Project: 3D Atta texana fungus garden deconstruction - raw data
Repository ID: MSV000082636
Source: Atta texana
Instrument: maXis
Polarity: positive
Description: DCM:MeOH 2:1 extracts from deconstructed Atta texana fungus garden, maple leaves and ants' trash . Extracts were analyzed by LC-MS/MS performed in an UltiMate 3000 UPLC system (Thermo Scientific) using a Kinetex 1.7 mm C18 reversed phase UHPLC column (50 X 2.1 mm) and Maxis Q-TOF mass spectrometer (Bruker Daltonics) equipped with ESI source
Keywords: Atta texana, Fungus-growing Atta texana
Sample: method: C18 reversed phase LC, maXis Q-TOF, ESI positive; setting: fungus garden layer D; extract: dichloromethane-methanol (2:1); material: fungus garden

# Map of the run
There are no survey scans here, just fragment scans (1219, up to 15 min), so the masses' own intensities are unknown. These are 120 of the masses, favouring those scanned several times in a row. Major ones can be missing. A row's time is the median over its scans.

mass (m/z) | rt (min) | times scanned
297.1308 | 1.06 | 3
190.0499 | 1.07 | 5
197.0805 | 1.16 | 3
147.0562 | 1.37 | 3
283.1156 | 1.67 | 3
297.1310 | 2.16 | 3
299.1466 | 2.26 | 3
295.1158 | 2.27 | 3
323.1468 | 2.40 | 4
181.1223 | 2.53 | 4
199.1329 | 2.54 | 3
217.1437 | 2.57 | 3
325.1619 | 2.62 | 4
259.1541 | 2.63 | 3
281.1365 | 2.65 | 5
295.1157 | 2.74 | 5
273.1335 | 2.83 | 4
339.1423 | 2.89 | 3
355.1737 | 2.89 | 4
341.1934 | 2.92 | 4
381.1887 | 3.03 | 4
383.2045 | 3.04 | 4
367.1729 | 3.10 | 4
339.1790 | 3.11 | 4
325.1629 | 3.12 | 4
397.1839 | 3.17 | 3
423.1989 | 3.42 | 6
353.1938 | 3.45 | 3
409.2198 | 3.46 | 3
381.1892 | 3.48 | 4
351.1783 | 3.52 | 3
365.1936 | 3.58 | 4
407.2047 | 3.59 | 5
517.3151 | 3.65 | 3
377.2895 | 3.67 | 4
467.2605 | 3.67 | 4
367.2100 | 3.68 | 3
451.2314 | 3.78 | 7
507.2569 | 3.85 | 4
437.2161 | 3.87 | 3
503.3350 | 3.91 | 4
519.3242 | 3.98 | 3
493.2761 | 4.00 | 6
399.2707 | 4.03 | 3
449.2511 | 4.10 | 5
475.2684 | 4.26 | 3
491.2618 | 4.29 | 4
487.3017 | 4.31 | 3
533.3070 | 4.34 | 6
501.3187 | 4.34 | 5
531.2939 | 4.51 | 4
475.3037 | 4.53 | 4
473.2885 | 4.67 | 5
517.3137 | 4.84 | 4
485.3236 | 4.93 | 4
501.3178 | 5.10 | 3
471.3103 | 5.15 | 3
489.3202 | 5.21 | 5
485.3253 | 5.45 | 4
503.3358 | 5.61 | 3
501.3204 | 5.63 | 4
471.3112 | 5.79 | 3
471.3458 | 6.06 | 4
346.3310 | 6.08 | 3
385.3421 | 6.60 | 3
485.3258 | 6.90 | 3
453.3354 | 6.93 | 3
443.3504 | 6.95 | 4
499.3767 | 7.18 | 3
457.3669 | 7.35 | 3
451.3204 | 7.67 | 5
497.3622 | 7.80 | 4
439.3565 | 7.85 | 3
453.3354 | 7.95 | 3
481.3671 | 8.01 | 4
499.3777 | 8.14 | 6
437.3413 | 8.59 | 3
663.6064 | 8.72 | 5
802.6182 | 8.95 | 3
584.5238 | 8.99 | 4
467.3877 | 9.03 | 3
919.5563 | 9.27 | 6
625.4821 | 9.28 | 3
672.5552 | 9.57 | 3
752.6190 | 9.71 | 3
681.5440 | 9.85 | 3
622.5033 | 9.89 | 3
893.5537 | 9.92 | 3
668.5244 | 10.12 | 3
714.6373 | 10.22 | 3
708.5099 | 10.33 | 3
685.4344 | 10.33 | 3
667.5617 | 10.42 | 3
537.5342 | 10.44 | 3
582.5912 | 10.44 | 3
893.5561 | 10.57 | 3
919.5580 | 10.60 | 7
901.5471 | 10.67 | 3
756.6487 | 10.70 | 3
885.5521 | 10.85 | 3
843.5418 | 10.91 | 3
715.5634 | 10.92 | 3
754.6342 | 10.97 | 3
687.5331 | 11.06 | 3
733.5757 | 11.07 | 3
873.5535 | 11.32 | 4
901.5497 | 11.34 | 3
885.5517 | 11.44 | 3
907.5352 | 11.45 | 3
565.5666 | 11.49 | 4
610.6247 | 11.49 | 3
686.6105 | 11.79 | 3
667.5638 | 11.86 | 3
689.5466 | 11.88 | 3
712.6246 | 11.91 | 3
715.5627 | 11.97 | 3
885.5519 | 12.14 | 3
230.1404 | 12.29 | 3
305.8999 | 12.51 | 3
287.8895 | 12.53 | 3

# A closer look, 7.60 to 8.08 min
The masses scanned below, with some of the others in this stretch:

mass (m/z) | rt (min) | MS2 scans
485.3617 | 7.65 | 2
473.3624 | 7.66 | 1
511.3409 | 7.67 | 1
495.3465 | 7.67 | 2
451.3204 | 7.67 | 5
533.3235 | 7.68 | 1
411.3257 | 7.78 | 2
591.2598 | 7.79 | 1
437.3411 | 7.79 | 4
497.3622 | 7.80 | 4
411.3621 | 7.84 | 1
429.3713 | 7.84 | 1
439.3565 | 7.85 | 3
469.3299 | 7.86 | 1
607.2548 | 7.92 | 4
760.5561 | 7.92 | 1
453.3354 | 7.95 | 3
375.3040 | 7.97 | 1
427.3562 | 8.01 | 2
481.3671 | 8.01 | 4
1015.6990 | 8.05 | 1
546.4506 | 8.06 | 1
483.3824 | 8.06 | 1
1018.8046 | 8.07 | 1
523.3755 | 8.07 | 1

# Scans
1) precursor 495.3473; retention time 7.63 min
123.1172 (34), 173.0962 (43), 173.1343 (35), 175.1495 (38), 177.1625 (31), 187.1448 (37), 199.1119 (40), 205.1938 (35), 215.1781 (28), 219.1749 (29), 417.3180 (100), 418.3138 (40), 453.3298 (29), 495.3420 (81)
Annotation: Low-mass fragments fit 123.1172 C9H15+.

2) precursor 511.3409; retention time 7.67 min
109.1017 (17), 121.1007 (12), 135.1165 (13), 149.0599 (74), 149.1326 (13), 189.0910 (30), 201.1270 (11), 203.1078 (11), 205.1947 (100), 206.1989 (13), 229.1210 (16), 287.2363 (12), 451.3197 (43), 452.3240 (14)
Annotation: Precursor loses C2H4O2 to 451.3197. Likely formula C32H46O5 ([M+H]+, ion C32H47O5+).

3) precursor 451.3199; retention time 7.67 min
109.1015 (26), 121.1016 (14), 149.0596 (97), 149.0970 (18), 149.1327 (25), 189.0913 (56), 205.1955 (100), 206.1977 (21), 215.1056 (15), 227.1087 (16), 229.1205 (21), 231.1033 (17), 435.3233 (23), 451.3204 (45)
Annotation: Best ion formula, uncertain: C30H43O3+.

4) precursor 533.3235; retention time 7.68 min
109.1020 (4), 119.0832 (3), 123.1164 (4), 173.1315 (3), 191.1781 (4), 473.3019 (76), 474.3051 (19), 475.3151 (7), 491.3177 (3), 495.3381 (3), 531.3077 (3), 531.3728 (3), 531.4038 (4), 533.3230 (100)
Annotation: Elutes with scan 2, and the two masses fit one molecule, C32H46O5, as [M+H]+ there and [M+Na]+ here. The ion is then C32H46NaO5+.

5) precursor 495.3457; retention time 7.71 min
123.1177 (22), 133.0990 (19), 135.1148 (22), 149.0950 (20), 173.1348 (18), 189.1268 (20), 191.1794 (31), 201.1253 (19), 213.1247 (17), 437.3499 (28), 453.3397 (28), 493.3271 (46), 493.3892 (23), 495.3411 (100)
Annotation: Best ion formula, uncertain: C30H48NaO4+. This ion alone may not settle the call.

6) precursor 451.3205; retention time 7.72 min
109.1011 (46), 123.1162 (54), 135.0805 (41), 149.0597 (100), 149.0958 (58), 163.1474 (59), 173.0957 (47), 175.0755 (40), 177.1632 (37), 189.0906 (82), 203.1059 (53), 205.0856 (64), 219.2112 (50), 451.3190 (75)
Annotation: Best ion formula, uncertain: C30H43O3+.

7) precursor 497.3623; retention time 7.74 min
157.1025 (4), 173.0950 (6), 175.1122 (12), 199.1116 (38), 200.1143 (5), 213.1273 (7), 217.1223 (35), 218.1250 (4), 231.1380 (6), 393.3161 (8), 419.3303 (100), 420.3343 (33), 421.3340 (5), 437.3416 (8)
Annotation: Ion formula C32H49O4+; adduct and structure open.

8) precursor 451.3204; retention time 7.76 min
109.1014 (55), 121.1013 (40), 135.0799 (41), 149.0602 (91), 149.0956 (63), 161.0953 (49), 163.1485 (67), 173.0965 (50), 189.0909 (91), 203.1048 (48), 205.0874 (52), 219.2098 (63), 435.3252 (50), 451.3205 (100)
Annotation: Best ion formula, uncertain: C30H43O3+.

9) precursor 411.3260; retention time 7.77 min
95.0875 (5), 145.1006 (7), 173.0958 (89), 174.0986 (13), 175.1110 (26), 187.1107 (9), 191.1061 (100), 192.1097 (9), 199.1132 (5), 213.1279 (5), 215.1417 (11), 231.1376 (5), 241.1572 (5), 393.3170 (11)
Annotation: Ion formula C28H43O2+; adduct and structure open. Class: Steroids and steroid derivatives.

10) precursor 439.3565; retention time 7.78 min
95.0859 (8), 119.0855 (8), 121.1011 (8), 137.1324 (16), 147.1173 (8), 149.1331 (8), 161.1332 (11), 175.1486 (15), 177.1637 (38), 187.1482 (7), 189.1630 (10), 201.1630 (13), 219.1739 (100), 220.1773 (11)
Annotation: Likely formula C30H46O2 ([M+H]+, ion C30H47O2+). Class: Prenol lipids.

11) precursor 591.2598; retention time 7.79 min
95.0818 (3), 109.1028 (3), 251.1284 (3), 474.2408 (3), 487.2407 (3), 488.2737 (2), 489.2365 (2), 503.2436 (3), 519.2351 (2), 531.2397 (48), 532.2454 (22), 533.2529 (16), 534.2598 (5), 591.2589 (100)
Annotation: Precursor loses C2H4O2 to 531.2397. Likely formula C35H34N4O5 ([M+H]+, ion C35H35N4O5+). This scan alone may not settle the call.

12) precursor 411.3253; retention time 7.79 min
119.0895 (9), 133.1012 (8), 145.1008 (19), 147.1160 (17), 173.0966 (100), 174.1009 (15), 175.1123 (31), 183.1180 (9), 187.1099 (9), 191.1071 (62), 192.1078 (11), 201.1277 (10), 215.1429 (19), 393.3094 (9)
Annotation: Ion formula C28H43O2+; adduct and structure open.

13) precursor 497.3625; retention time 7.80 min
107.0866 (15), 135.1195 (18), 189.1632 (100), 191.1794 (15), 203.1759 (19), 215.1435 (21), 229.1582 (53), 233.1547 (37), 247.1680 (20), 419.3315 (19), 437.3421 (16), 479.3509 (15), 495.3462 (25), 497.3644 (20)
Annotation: Ion formula C32H49O4+; adduct and structure open.

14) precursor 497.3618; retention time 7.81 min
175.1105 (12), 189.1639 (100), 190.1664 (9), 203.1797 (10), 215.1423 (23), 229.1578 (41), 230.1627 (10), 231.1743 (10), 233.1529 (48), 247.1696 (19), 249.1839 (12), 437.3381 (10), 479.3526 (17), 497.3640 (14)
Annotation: Ion formula C32H49O4+; adduct and structure open.

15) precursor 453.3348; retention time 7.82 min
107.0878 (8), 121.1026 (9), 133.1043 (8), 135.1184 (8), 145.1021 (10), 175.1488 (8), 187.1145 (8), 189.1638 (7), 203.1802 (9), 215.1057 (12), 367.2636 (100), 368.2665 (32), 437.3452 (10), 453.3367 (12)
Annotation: Best ion formula, uncertain: C30H45O3+. This scan alone may not settle the call.

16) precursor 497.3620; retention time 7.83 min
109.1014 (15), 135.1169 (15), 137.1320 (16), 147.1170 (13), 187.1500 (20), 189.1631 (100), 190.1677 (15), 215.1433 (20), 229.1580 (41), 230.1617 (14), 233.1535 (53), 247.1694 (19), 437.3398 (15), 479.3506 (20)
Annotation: Ion formula C32H49O4+; adduct and structure open.

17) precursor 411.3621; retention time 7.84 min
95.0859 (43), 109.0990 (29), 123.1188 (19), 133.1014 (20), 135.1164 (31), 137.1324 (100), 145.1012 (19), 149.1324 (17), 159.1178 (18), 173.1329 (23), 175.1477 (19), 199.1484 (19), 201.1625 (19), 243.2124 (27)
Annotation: Best ion formula, uncertain: C29H47O+.

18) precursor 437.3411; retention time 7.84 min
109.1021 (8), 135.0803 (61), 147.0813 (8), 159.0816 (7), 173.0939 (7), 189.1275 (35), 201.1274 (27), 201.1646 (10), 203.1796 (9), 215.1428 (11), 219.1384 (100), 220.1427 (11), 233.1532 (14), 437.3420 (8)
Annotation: Best ion formula, uncertain: C30H45O2+.

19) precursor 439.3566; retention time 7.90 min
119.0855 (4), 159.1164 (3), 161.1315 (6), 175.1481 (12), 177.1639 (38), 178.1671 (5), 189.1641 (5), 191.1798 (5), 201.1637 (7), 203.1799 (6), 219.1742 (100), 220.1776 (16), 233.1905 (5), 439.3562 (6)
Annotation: Ion formula C30H47O2+; adduct and structure open.

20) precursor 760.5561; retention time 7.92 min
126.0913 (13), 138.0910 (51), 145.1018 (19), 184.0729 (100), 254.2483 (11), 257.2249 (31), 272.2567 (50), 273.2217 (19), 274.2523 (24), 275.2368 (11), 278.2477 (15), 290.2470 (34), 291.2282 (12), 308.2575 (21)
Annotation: Low-mass fragments fit 126.0913 C7H12NO+.

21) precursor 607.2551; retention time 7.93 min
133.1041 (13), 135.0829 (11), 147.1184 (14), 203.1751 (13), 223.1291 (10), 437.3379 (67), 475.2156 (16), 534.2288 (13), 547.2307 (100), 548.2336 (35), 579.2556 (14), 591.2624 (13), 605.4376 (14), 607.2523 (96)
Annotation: Precursor loses C5H8O4 to 475.2156. Best ion formula, uncertain: C35H35N4O6+.

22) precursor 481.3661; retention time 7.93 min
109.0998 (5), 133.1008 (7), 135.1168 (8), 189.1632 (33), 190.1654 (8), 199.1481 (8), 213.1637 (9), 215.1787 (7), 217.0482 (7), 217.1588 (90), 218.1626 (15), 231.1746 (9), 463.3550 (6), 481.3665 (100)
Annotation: Ion formula C32H49O3+; adduct and structure open.

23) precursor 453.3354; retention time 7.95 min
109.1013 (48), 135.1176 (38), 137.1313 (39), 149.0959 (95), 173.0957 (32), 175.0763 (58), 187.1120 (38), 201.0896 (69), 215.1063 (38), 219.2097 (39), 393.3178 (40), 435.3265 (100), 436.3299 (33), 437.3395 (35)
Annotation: Likely formula C30H44O3 ([M+H]+, ion C30H45O3+).

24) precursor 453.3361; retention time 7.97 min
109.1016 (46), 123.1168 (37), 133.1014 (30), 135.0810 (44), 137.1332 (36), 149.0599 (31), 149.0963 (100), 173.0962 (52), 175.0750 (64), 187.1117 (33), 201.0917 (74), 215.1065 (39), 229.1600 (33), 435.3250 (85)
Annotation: Likely formula C30H44O3 ([M+H]+, ion C30H45O3+).

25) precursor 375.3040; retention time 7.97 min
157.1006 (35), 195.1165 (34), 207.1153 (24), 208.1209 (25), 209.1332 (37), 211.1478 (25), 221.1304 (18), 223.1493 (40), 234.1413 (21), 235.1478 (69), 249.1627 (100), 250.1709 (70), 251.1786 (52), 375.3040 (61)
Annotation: Best ion formula, uncertain: C28H39+. This scan alone may not settle the call.

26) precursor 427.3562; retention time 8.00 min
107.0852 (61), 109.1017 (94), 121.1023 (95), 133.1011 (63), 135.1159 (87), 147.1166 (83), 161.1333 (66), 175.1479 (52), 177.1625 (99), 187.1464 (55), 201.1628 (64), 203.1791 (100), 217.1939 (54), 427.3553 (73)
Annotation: Best ion formula, uncertain: C29H47O2+. This scan alone may not settle the call.

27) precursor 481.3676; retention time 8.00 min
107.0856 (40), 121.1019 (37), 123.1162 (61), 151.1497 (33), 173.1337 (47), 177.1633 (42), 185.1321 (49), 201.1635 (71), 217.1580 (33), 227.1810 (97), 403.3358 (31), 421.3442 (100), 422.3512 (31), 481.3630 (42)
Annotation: Ion formula C32H49O3+; adduct and structure open.

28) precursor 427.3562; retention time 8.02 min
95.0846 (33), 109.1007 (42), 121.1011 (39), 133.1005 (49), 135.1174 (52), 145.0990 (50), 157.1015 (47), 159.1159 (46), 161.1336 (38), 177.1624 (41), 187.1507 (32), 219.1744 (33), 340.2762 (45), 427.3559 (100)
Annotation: Best ion formula, uncertain: C29H47O2+.

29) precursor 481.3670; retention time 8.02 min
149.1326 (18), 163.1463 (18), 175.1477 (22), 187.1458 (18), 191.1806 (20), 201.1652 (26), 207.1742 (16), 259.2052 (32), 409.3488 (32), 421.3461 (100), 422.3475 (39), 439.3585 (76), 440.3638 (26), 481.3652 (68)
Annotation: Precursor loses C2H2O to 439.3585, C2H4O2 to 421.3461. Best ion formula, uncertain: C32H49O3+.

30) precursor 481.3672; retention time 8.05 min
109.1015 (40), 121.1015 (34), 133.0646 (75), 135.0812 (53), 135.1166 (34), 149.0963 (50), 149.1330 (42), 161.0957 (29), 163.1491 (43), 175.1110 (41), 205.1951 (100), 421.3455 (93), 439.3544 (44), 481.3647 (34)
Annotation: Precursor loses C2H4O2 to 421.3455. Best ion formula, uncertain: C32H49O3+.

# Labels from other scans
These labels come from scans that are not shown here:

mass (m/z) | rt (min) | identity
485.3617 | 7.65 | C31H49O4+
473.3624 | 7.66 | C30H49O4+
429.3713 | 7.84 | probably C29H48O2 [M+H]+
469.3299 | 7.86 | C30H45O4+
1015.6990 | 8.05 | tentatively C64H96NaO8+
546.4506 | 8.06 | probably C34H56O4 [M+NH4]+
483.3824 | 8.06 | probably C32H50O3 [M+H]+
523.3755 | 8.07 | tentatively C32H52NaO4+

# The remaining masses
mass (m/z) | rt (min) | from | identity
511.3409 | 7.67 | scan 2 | probably C32H46O5 [M+H]+
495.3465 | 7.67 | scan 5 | tentatively C30H48NaO4+
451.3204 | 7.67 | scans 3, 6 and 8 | tentatively C30H43O3+
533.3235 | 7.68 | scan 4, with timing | probably [M+Na]+ of the molecule that gives 511.3409 (C32H46O5)
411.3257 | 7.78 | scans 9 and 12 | C28H43O2+
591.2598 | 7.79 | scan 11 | probably C35H34N4O5 [M+H]+
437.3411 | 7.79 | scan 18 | tentatively C30H45O2+
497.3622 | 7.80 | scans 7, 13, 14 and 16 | C32H49O4+
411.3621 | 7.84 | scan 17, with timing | probably [M+H-H2O]+ of the molecule that gives 429.3713 (C29H48O2)
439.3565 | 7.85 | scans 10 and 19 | probably C30H46O2 [M+H]+
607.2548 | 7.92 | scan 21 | tentatively C35H35N4O6+
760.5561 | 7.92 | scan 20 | unknown
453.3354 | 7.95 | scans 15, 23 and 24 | probably C30H44O3 [M+H]+
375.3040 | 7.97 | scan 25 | tentatively C28H39+
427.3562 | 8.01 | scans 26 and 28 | tentatively C29H47O2+
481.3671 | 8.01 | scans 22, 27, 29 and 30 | C32H49O3+
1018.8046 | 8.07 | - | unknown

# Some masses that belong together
- At 7.67 min, 2 masses probably come from one molecule, C32H46O5: 511.3409 [M+H]+ and 533.3235 [M+Na]+.
- At 7.84 min, 2 masses probably come from one molecule, C29H48O2: 429.3713 [M+H]+ and 411.3621 [M+H-H2O]+.